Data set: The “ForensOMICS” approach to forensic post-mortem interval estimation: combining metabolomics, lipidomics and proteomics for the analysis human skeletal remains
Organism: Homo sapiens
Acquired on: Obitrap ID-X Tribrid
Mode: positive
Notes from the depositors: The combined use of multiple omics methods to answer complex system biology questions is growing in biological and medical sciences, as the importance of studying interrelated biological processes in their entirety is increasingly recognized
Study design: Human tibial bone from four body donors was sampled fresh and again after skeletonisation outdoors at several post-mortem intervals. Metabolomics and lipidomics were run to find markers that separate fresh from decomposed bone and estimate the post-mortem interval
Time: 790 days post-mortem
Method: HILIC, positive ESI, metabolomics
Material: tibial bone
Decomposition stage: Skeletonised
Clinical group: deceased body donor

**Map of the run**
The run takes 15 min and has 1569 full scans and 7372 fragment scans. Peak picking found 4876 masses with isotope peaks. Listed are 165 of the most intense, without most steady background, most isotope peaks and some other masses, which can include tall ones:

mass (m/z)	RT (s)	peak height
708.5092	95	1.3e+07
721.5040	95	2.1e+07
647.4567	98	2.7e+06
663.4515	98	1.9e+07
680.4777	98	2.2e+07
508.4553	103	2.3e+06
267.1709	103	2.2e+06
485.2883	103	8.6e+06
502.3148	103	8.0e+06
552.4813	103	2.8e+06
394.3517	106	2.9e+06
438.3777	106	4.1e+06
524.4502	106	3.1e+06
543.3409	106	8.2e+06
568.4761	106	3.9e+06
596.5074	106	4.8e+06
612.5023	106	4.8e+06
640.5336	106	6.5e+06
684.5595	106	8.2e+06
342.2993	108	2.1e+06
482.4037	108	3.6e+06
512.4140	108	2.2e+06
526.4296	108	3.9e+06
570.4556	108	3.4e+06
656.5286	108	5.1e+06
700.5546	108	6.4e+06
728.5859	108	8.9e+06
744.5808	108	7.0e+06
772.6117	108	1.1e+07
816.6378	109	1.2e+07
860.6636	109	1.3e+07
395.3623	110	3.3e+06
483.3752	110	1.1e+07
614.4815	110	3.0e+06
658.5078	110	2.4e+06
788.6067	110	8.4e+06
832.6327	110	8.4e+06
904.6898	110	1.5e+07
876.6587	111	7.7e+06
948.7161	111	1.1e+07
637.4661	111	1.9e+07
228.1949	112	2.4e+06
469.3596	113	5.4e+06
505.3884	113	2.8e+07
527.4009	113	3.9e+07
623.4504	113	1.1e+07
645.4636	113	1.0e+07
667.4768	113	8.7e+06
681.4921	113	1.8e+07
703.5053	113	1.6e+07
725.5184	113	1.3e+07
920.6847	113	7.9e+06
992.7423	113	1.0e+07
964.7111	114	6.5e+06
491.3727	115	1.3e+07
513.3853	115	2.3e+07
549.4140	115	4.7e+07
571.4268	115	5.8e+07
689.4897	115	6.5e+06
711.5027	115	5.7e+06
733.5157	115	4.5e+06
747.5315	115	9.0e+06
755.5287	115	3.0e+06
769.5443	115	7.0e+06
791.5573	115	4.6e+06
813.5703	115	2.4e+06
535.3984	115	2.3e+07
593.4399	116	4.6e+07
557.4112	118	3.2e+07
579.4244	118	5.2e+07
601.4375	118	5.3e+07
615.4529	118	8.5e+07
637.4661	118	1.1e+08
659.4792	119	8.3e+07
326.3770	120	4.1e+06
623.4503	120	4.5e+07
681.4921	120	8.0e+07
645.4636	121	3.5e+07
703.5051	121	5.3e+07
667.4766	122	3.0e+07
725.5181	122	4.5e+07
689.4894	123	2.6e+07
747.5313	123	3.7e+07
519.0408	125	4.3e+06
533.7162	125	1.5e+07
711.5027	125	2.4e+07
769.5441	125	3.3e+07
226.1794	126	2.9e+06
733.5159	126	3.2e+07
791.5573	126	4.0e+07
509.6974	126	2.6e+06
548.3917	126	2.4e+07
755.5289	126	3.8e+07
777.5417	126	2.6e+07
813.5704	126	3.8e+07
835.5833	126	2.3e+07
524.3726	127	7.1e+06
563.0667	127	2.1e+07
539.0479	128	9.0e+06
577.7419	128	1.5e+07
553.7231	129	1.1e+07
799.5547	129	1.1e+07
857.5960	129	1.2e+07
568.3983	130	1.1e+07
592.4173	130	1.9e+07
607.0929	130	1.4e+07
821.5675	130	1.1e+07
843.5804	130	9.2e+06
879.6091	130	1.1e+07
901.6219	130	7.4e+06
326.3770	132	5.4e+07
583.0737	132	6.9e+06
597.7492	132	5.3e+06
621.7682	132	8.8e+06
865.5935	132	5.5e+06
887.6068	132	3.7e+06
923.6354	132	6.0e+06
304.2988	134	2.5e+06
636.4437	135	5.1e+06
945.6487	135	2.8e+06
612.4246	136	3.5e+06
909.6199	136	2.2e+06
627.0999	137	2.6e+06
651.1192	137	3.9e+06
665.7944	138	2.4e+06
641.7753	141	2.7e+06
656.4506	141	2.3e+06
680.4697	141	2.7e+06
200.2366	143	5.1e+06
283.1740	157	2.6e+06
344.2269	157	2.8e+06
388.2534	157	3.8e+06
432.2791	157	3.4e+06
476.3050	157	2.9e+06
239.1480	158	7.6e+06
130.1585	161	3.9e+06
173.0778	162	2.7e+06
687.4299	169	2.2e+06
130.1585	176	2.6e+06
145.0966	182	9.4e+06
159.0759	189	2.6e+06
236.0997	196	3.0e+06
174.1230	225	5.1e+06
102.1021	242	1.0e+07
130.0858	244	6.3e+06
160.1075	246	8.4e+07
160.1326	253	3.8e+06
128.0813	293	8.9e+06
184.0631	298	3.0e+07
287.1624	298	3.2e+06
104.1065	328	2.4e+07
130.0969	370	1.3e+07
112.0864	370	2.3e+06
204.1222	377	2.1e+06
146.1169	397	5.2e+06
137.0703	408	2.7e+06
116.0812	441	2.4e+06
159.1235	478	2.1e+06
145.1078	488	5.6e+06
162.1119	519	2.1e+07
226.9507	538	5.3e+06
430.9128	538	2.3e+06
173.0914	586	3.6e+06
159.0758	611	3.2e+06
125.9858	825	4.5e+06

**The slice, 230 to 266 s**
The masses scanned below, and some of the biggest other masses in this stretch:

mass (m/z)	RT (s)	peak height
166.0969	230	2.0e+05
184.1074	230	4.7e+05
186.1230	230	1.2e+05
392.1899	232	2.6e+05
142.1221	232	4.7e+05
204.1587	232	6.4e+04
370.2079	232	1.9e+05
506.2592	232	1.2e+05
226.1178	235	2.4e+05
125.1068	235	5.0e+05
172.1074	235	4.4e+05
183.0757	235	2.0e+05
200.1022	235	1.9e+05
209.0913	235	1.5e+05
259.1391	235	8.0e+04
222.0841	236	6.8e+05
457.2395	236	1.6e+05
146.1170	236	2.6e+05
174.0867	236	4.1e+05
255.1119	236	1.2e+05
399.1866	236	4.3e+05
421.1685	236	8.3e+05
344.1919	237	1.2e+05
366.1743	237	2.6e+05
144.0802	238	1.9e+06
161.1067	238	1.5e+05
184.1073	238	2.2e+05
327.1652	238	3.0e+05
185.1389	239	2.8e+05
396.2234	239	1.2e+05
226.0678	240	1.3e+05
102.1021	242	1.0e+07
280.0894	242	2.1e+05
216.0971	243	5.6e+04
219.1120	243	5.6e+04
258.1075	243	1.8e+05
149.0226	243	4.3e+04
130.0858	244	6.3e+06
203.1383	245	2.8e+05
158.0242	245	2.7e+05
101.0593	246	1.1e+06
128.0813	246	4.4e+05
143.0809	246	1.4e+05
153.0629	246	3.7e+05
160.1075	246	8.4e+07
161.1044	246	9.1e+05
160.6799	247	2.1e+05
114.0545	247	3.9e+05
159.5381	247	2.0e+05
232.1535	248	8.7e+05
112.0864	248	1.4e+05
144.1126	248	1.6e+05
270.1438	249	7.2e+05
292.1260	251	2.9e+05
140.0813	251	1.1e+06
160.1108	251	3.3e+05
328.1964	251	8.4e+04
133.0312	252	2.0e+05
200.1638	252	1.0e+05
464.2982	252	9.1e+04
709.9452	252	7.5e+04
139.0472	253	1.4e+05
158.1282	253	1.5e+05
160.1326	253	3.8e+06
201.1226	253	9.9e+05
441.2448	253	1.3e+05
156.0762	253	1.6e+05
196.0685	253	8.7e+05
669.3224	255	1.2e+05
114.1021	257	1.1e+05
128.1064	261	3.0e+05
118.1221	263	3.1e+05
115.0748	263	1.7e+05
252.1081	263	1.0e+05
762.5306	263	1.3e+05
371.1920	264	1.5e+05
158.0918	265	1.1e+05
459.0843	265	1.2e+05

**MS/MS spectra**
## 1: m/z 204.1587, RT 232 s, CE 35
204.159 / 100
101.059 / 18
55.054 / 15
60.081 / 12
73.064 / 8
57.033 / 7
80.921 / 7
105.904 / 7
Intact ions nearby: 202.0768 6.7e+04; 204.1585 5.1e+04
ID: The ion is C10H22NO3+.
Peaks:
55.054: C4H7+
57.033: C3H5O+
60.081: C3H10N+
73.064: C4H9O+
101.059: C5H9O2+
204.159: precursor

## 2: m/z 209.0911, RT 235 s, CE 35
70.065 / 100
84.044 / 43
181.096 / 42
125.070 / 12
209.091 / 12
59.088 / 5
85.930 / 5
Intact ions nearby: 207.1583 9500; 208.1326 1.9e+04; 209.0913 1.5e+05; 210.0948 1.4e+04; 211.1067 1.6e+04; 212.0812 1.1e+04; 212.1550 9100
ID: The ion is C10H13N2O3+. Likely class: Carboxylic acids and derivatives.
Peaks:
70.065: C4H8N+
84.044: C4H6NO+
125.070: C6H9N2O+ (C4H4O2 lost)
181.096: C9H13N2O2+ (CO lost)
209.091: precursor

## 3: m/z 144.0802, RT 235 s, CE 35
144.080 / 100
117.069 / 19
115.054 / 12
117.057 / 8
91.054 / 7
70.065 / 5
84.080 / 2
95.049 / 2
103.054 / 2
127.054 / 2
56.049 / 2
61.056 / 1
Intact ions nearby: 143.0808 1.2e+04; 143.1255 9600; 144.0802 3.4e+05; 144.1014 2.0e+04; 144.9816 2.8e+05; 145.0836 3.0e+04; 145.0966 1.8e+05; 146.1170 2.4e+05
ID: The ion is C10H10N+.
Peaks:
56.049: C3H6N+ (C7H4 lost)
91.054: C7H7+ (C3H3N lost)
103.054: C8H7+ (C2H3N lost)
115.054: C9H7+ (CH3N lost)
117.057: C8H7N+•
117.069: C9H9+ (HCN lost)
127.054: C10H7+ (NH3 lost)
144.080: precursor

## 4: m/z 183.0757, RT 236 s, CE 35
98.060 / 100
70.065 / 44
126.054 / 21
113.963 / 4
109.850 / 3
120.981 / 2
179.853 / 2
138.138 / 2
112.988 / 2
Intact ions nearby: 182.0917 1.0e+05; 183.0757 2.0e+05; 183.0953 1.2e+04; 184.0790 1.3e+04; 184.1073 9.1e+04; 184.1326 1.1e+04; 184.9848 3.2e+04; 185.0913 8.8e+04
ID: The ion is C8H11N2O3+.
Peaks:
70.065: C4H8N+
98.060: C5H8NO+ (C3H3NO2 lost)
126.054: C6H8NO2+ (C2H3NO lost)

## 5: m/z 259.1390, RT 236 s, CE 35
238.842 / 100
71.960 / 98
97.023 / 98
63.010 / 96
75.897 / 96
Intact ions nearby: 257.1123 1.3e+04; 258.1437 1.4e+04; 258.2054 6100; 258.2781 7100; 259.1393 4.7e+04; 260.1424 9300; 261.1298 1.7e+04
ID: The ion is C10H19N4O4+. Another ion of the same compound would help confirm this. Much of the strong signal is not assigned to this ion.

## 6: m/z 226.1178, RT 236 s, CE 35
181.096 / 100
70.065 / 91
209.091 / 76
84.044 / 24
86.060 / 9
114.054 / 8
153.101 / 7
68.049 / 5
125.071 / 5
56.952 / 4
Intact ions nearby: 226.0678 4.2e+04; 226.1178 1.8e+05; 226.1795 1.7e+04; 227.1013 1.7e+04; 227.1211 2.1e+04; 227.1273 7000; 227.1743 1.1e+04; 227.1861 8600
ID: The ion is C10H16N3O3+.
Peaks:
68.049: C4H6N+
70.065: C4H8N+
84.044: C4H6NO+
86.060: C4H8NO+
114.054: C5H8NO2+
125.071: C6H9N2O+
153.101: C8H13N2O+ (C2H3NO2 lost)
181.096: C9H13N2O2+ (CH3NO lost)
209.091: C10H13N2O3+ (NH3 lost)

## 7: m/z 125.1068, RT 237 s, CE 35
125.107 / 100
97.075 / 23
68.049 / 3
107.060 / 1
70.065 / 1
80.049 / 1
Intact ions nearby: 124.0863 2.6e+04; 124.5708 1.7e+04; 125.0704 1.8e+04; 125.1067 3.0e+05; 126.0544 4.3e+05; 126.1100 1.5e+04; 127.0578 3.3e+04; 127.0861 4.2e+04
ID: The ion is C7H13N2+.
Peaks:
68.049: C4H6N+ (C3H7N lost)
70.065: C4H8N+ (C3H5N lost)
97.075: C5H9N2+ (C2H4 lost)
125.107: precursor

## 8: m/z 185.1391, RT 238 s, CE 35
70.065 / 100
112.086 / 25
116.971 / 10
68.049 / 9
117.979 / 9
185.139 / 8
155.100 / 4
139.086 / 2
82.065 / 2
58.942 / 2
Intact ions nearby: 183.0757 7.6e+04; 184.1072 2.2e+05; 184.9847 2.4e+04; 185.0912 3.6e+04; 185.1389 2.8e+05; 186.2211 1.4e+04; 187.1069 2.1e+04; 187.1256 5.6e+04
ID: The ion is C8H17N4O+.
Peaks:
68.049: C4H6N+
70.065: C4H8N+
112.086: C5H10N3+ (C3H7NO lost)
185.139: precursor

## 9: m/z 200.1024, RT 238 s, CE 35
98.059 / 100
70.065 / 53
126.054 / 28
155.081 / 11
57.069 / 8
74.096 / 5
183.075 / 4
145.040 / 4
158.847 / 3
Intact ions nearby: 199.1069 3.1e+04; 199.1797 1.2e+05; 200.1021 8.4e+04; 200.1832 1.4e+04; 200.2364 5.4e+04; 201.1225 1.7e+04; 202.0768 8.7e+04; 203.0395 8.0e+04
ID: [M+H]+ of C8H13N3O3; a weak lead is N-(2-amino-2-oxoethyl)-1-formylpyrrolidine-2-carboxamide, NC(=O)CNC(=O)C1CCCN1C=O or something close to it. Likely class: Carboxylic acids and derivatives.
Peaks:
57.069: C4H9+
70.065: C4H8N+
74.096: C4H12N+
98.059: C5H8NO+
126.054: C6H8NO2+ (C2H6N2O lost)
155.081: C7H11N2O2+ (CH3NO lost)

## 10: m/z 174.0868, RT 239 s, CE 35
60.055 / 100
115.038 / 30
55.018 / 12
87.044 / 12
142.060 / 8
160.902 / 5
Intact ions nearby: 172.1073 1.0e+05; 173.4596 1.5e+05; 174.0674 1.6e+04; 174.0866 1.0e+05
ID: Ion C6H12N3O3+, likely [M+H]+ of C6H11N3O3; structure open.
Peaks:
55.018: C3H3O+
87.044: C4H7O2+ (C2H5N3O lost)
115.038: C5H7O3+ (CH5N3 lost)
142.060: C5H8N3O2+ (CH4O lost)

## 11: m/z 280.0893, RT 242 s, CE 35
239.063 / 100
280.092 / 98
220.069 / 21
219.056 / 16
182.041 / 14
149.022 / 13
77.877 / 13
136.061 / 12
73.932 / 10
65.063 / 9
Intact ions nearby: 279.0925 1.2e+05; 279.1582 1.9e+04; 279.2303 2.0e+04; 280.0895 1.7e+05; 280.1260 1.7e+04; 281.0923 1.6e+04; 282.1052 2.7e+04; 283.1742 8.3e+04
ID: Formula candidates: C10H15N3NaO5+ 0.16. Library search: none.

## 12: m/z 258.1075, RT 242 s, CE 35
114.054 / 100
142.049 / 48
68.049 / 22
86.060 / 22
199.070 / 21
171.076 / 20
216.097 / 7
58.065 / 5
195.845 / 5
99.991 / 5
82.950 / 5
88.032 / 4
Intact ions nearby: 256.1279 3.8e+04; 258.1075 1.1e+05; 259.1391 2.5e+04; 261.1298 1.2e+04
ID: Ion C10H16N3O5+, likely [M+H]+ of C10H15N3O5; structure open. Likely class: Carboxylic acids and derivatives.
Peaks:
58.065: C3H8N+
68.049: C4H6N+
86.060: C4H8NO+
114.054: C5H8NO2+
142.049: C6H8NO3+
171.076: C7H11N2O3+ (C3H5NO2 lost)
199.070: C8H11N2O4+ (C2H5NO lost)
216.097: C8H14N3O4+ (C2H2O lost)

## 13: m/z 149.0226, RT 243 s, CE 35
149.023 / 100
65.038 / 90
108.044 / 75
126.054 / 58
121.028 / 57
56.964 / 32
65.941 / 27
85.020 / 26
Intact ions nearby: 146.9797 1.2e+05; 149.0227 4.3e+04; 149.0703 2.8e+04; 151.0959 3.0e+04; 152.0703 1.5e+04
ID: The ion is C8H5O3+.

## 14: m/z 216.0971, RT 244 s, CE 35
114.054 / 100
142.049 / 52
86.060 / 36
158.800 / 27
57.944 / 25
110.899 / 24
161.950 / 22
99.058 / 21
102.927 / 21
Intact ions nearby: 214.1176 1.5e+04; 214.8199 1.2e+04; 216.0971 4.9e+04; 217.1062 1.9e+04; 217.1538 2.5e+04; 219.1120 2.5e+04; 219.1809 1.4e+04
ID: Tentative composition C8H14N3O4+. Likely class: Carboxylic acids and derivatives.
Structure candidates for C8H13N3O4 [M+H]+, most likely first:
NC(=O)CNC(=O)CN1CCC(O)C1=O: 0.20
NC(=O)CNC(=O)CN1CC(O)CC1=O: 0.08
none of these: 0.72
Peaks:
86.060: C4H8NO+
114.054: C5H8NO2+
142.049: C6H8NO3+ (C2H6N2O lost)

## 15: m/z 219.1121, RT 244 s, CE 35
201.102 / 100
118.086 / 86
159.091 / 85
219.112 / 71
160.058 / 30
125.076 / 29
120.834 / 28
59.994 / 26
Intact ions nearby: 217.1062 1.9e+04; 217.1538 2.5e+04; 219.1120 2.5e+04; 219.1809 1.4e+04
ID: Ion C12H15N2O2+, likely [M+H]+ of C12H14N2O2; structure open.

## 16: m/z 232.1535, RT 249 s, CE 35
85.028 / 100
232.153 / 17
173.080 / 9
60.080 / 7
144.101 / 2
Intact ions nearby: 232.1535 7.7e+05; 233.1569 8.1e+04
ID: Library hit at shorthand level: CAR 4:0 | C11H22NO4 | [M]+. Branching and the place of the chain on the backbone are not determined. Compound class: acylcarnitine.
Peaks:
60.080: C3H10N+
85.028: C4H5O2+
144.101: C7H14NO2+ (C4H8O2 lost)
173.080: C8H13O4+ (C3H9N lost)
232.153: precursor

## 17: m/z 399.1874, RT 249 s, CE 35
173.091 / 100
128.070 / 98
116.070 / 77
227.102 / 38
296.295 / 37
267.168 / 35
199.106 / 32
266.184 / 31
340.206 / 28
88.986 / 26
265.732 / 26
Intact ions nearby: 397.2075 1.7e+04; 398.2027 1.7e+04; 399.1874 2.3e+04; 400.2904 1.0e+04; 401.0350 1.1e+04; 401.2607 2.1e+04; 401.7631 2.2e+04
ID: Ion C17H27N4O7+, likely [M+H]+ of C17H26N4O7; structure open. Likely class: Polypeptides.
Peaks:
88.986: C2HO4+
116.070: C5H10NO2+
128.070: C6H10NO2+
173.091: C7H13N2O3+
199.106: C9H15N2O3+
227.102: C10H15N2O4+
266.184: C14H24N3O2+

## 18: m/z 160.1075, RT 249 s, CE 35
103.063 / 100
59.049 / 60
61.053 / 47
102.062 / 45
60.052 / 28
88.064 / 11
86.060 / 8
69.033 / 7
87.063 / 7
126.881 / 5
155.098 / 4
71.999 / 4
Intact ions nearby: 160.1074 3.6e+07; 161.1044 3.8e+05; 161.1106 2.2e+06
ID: Ion C6H14N3O2+, likely [M+H]+ of C6H13N3O2; structure open.

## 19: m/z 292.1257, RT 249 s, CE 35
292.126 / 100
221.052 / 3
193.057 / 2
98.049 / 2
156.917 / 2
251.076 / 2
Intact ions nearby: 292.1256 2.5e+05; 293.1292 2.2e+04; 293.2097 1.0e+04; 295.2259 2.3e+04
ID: Tentative composition C12H19N3NaO4+.

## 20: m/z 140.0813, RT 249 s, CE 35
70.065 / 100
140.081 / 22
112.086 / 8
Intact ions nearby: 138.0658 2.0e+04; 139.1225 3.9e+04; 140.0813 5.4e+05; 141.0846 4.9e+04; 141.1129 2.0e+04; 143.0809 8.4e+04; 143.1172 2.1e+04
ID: Ion C6H10N3O+, likely [M+H]+ of C6H9N3O; structure open.
Peaks:
70.065: C4H8N+ (C2H2N2O lost)
112.086: C5H10N3+ (CO lost)
140.081: precursor

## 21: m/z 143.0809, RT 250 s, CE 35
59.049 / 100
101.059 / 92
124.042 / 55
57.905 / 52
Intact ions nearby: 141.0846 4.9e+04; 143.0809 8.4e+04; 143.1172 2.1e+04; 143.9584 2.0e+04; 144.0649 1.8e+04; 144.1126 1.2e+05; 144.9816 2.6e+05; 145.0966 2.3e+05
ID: Ion C6H11N2O2+, likely [M+H]+ of C6H10N2O2; structure open.
Peaks:
59.049: C3H7O+ (C3H4N2O lost)
101.059: C5H9O2+ (CH2N2 lost)

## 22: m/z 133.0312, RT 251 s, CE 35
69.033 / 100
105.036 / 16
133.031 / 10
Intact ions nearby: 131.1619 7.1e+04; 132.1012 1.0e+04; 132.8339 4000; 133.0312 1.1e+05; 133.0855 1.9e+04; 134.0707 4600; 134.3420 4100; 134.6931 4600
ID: The ion is C5H9O2S+.
Peaks:
69.033: C4H5O+ (CH4OS lost)
105.036: C4H9OS+ (CO lost)
133.031: precursor

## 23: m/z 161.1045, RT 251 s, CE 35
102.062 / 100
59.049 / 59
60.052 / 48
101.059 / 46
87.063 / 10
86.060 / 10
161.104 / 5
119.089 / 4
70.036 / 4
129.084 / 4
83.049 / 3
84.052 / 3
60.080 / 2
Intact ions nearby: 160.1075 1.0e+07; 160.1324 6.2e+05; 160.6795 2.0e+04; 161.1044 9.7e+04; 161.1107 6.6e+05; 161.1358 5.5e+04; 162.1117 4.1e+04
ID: No formula scored well. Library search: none. The spectrum may be mixed.

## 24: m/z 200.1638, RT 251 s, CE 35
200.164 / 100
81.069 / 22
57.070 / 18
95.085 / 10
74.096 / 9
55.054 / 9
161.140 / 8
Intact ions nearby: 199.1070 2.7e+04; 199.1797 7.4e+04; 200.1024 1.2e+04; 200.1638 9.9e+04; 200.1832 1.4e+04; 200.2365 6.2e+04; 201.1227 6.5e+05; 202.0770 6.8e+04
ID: Ion C11H22NO2+, likely [M+H]+ of C11H21NO2; structure open.
Peaks:
55.054: C4H7+
57.070: C4H9+
74.096: C4H12N+
81.069: C6H9+
95.085: C7H11+
200.164: precursor

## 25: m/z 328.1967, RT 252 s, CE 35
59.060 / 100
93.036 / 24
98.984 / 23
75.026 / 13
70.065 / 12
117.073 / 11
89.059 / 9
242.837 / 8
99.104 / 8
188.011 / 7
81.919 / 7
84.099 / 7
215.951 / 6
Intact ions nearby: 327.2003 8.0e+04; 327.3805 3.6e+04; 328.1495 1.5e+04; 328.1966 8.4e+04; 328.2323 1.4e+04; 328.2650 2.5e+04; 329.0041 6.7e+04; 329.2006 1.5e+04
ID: The ion is C14H26N5O4+. Another ion of the same compound would help confirm this.
Peaks:
59.060: C2H7N2+
70.065: C4H8N+

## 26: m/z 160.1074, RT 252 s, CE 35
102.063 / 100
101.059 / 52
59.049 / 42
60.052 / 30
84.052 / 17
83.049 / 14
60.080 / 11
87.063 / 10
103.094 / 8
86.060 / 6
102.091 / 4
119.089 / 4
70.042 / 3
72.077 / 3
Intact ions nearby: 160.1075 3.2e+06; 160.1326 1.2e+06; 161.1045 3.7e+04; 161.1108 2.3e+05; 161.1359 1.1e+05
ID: Ion C6H14N3O2+, likely [M+H]+ of C6H13N3O2; structure open. Much of the strong signal is not assigned to this ion.

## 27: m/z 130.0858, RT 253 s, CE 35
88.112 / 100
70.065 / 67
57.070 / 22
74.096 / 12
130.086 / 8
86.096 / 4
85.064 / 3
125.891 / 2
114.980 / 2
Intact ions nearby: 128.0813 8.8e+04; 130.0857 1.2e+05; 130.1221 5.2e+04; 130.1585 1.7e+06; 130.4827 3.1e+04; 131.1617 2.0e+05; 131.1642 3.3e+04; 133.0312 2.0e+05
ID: Ion C6H12NO2+, likely [M+H]+ of C6H11NO2; structure open. The spectrum may be mixed.
Peaks:
57.070: C4H9+ (C2H3NO2 lost)
70.065: C4H8N+ (C2H4O2 lost)
74.096: C4H12N+ (C2O2 lost)
86.096: C5H12N+ (CO2 lost)
130.086: precursor

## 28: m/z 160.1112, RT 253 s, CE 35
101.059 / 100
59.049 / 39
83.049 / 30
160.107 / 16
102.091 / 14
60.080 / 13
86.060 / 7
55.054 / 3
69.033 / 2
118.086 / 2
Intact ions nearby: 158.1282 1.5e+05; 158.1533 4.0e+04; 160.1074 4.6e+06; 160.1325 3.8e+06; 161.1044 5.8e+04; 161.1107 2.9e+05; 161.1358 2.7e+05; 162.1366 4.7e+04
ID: No formula scored well. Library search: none. The spectrum may be mixed.

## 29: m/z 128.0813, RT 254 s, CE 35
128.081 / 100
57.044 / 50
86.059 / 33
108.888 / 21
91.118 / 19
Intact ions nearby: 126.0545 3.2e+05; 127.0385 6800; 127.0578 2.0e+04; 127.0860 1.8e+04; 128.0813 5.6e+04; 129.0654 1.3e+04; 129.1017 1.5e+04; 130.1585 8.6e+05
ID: Ion C5H10N3O+, likely [M+H]+ of C5H9N3O; structure open.
Peaks:
57.044: C2H5N2+ (C3H5NO lost)
86.059: C4H8NO+ (CH2N2 lost)
128.081: precursor

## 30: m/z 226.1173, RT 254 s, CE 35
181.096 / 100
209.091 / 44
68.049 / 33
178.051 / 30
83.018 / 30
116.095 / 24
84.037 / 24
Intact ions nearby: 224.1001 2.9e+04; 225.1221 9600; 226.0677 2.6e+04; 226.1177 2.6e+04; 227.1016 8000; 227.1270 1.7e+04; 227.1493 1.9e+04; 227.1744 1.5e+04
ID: Tentative composition C10H16N3O3+. The spectrum may be mixed.
Peaks:
68.049: C4H6N+
181.096: C9H13N2O2+ (CH3NO lost)
209.091: C10H13N2O3+ (NH3 lost)

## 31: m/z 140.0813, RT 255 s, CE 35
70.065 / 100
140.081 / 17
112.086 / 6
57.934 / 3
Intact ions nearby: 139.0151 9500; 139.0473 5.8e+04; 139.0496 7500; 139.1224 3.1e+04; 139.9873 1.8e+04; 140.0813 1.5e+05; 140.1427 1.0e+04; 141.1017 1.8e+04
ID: Ion C6H10N3O+, likely [M+H]+ of C6H9N3O; structure open.
Peaks:
70.065: C4H8N+ (C2H2N2O lost)
112.086: C5H10N3+ (CO lost)
140.081: precursor

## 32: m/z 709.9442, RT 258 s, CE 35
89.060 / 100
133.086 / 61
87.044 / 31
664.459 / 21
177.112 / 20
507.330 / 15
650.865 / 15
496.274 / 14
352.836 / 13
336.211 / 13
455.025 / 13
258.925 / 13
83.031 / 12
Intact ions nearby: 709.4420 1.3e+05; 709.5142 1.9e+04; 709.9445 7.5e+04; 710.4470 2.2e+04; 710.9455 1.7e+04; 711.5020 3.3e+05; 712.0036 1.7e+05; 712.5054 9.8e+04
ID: No formula scored well. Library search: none. The spectrum may be mixed.

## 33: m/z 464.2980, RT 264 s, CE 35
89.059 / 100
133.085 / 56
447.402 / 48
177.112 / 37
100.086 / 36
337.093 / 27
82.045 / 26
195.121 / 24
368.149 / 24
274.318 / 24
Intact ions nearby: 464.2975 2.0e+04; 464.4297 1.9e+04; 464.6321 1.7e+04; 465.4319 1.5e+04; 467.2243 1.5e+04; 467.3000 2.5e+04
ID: Tentative composition C26H42NO6+. This scan alone may not settle the call. The spectrum may be mixed.

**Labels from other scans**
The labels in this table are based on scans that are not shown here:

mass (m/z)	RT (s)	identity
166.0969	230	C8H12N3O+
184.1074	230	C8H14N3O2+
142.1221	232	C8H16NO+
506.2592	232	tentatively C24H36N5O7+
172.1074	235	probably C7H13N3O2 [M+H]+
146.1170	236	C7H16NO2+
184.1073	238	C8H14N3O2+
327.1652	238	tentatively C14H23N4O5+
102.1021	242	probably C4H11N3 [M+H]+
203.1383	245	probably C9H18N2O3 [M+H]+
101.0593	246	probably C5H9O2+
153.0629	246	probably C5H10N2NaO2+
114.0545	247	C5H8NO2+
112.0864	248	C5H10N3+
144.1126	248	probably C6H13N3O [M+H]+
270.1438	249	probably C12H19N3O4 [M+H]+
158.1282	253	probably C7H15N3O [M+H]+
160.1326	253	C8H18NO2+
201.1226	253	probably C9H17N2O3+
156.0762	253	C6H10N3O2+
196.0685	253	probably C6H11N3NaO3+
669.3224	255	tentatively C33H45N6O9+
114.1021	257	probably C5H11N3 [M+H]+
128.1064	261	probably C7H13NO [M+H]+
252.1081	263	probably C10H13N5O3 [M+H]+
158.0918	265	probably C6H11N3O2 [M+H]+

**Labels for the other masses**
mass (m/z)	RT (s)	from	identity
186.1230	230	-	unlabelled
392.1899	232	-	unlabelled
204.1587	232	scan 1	C10H22NO3+
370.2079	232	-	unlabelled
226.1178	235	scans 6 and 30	C10H16N3O3+
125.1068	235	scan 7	C7H13N2+
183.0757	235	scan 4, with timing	probably [M+H-NH3]+ of the molecule that gives 200.1022 (C8H13N3O3)
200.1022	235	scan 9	tentatively N-(2-amino-2-oxoethyl)-1-formylpyrrolidine-2-carboxamide or an isomer, C8H13N3O3 [M+H]+
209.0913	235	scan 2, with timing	C10H13N2O3+, probably an in-source fragment of the molecule that gives 226.1178 (C10H16N3O3+)
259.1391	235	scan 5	probably C10H19N4O4+ (the spectrum may be mixed)
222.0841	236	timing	probably [M+Na]+ of the molecule that gives 200.1022 (C8H13N3O3)
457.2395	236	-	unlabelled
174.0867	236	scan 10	probably C6H11N3O3 [M+H]+
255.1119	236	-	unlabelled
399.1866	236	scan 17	probably C17H26N4O7 [M+H]+
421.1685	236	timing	probably [M+Na]+ of the molecule that gives 399.1866 (C17H26N4O7)
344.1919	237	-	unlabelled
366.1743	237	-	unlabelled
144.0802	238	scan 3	C10H10N+
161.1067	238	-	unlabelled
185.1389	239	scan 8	C8H17N4O+
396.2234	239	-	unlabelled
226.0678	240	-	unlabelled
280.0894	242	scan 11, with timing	probably [M+Na]+ of the molecule that gives 258.1075 (C10H15N3O5)
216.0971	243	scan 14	tentatively C8H14N3O4+
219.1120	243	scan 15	probably C12H14N2O2 [M+H]+
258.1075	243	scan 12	probably C10H15N3O5 [M+H]+
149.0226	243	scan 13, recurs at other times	probably C8H5O3+ (perhaps background, or a peak's tail)
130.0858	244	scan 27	probably C6H11NO2 [M+H]+ (the spectrum may be mixed)
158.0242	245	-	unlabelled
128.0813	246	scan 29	probably C5H9N3O [M+H]+
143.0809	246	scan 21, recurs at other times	probably C6H10N2O2 [M+H]+ (perhaps background, or a peak's tail)
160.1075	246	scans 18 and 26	probably C6H13N3O2 [M+H]+
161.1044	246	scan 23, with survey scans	probably an isotope peak of 160.1075
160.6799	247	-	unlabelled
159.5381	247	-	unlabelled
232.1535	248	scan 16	putatively CAR 4:0, C11H22NO4 [M]+
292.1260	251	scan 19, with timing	probably [M+Na]+ of the molecule that gives 270.1438 (C12H19N3O4)
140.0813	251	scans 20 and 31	probably C6H9N3O [M+H]+
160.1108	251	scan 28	unlabelled
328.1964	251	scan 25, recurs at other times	probably C14H26N5O4+ (perhaps background, or a peak's tail)
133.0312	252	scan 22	C5H9O2S+
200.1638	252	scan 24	probably C11H21NO2 [M+H]+
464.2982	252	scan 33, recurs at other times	tentatively C26H42NO6+ (the spectrum may be mixed) (perhaps background, or a peak's tail)
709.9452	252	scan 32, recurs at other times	unlabelled (perhaps background, or a peak's tail)
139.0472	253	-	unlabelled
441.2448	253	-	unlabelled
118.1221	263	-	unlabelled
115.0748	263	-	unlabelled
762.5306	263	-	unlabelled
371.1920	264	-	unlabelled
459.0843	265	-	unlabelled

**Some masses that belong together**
- At 235 s, 3 masses probably come from one molecule, tentatively N-(2-amino-2-oxoethyl)-1-formylpyrrolidine-2-carboxamide or an isomer (C8H13N3O3): 200.1022 [M+H]+, 222.0841 [M+Na]+ and 183.0757 [M+H-NH3]+.
- At 236 s, 2 masses probably come from one molecule, C17H26N4O7: 399.1866 [M+H]+ and 421.1685 [M+Na]+.
- At 243 s, 2 masses probably come from one molecule, C10H15N3O5: 258.1075 [M+H]+ and 280.0894 [M+Na]+.
- At 249 s, 2 masses probably come from one molecule, C12H19N3O4: 270.1438 [M+H]+ and 292.1260 [M+Na]+.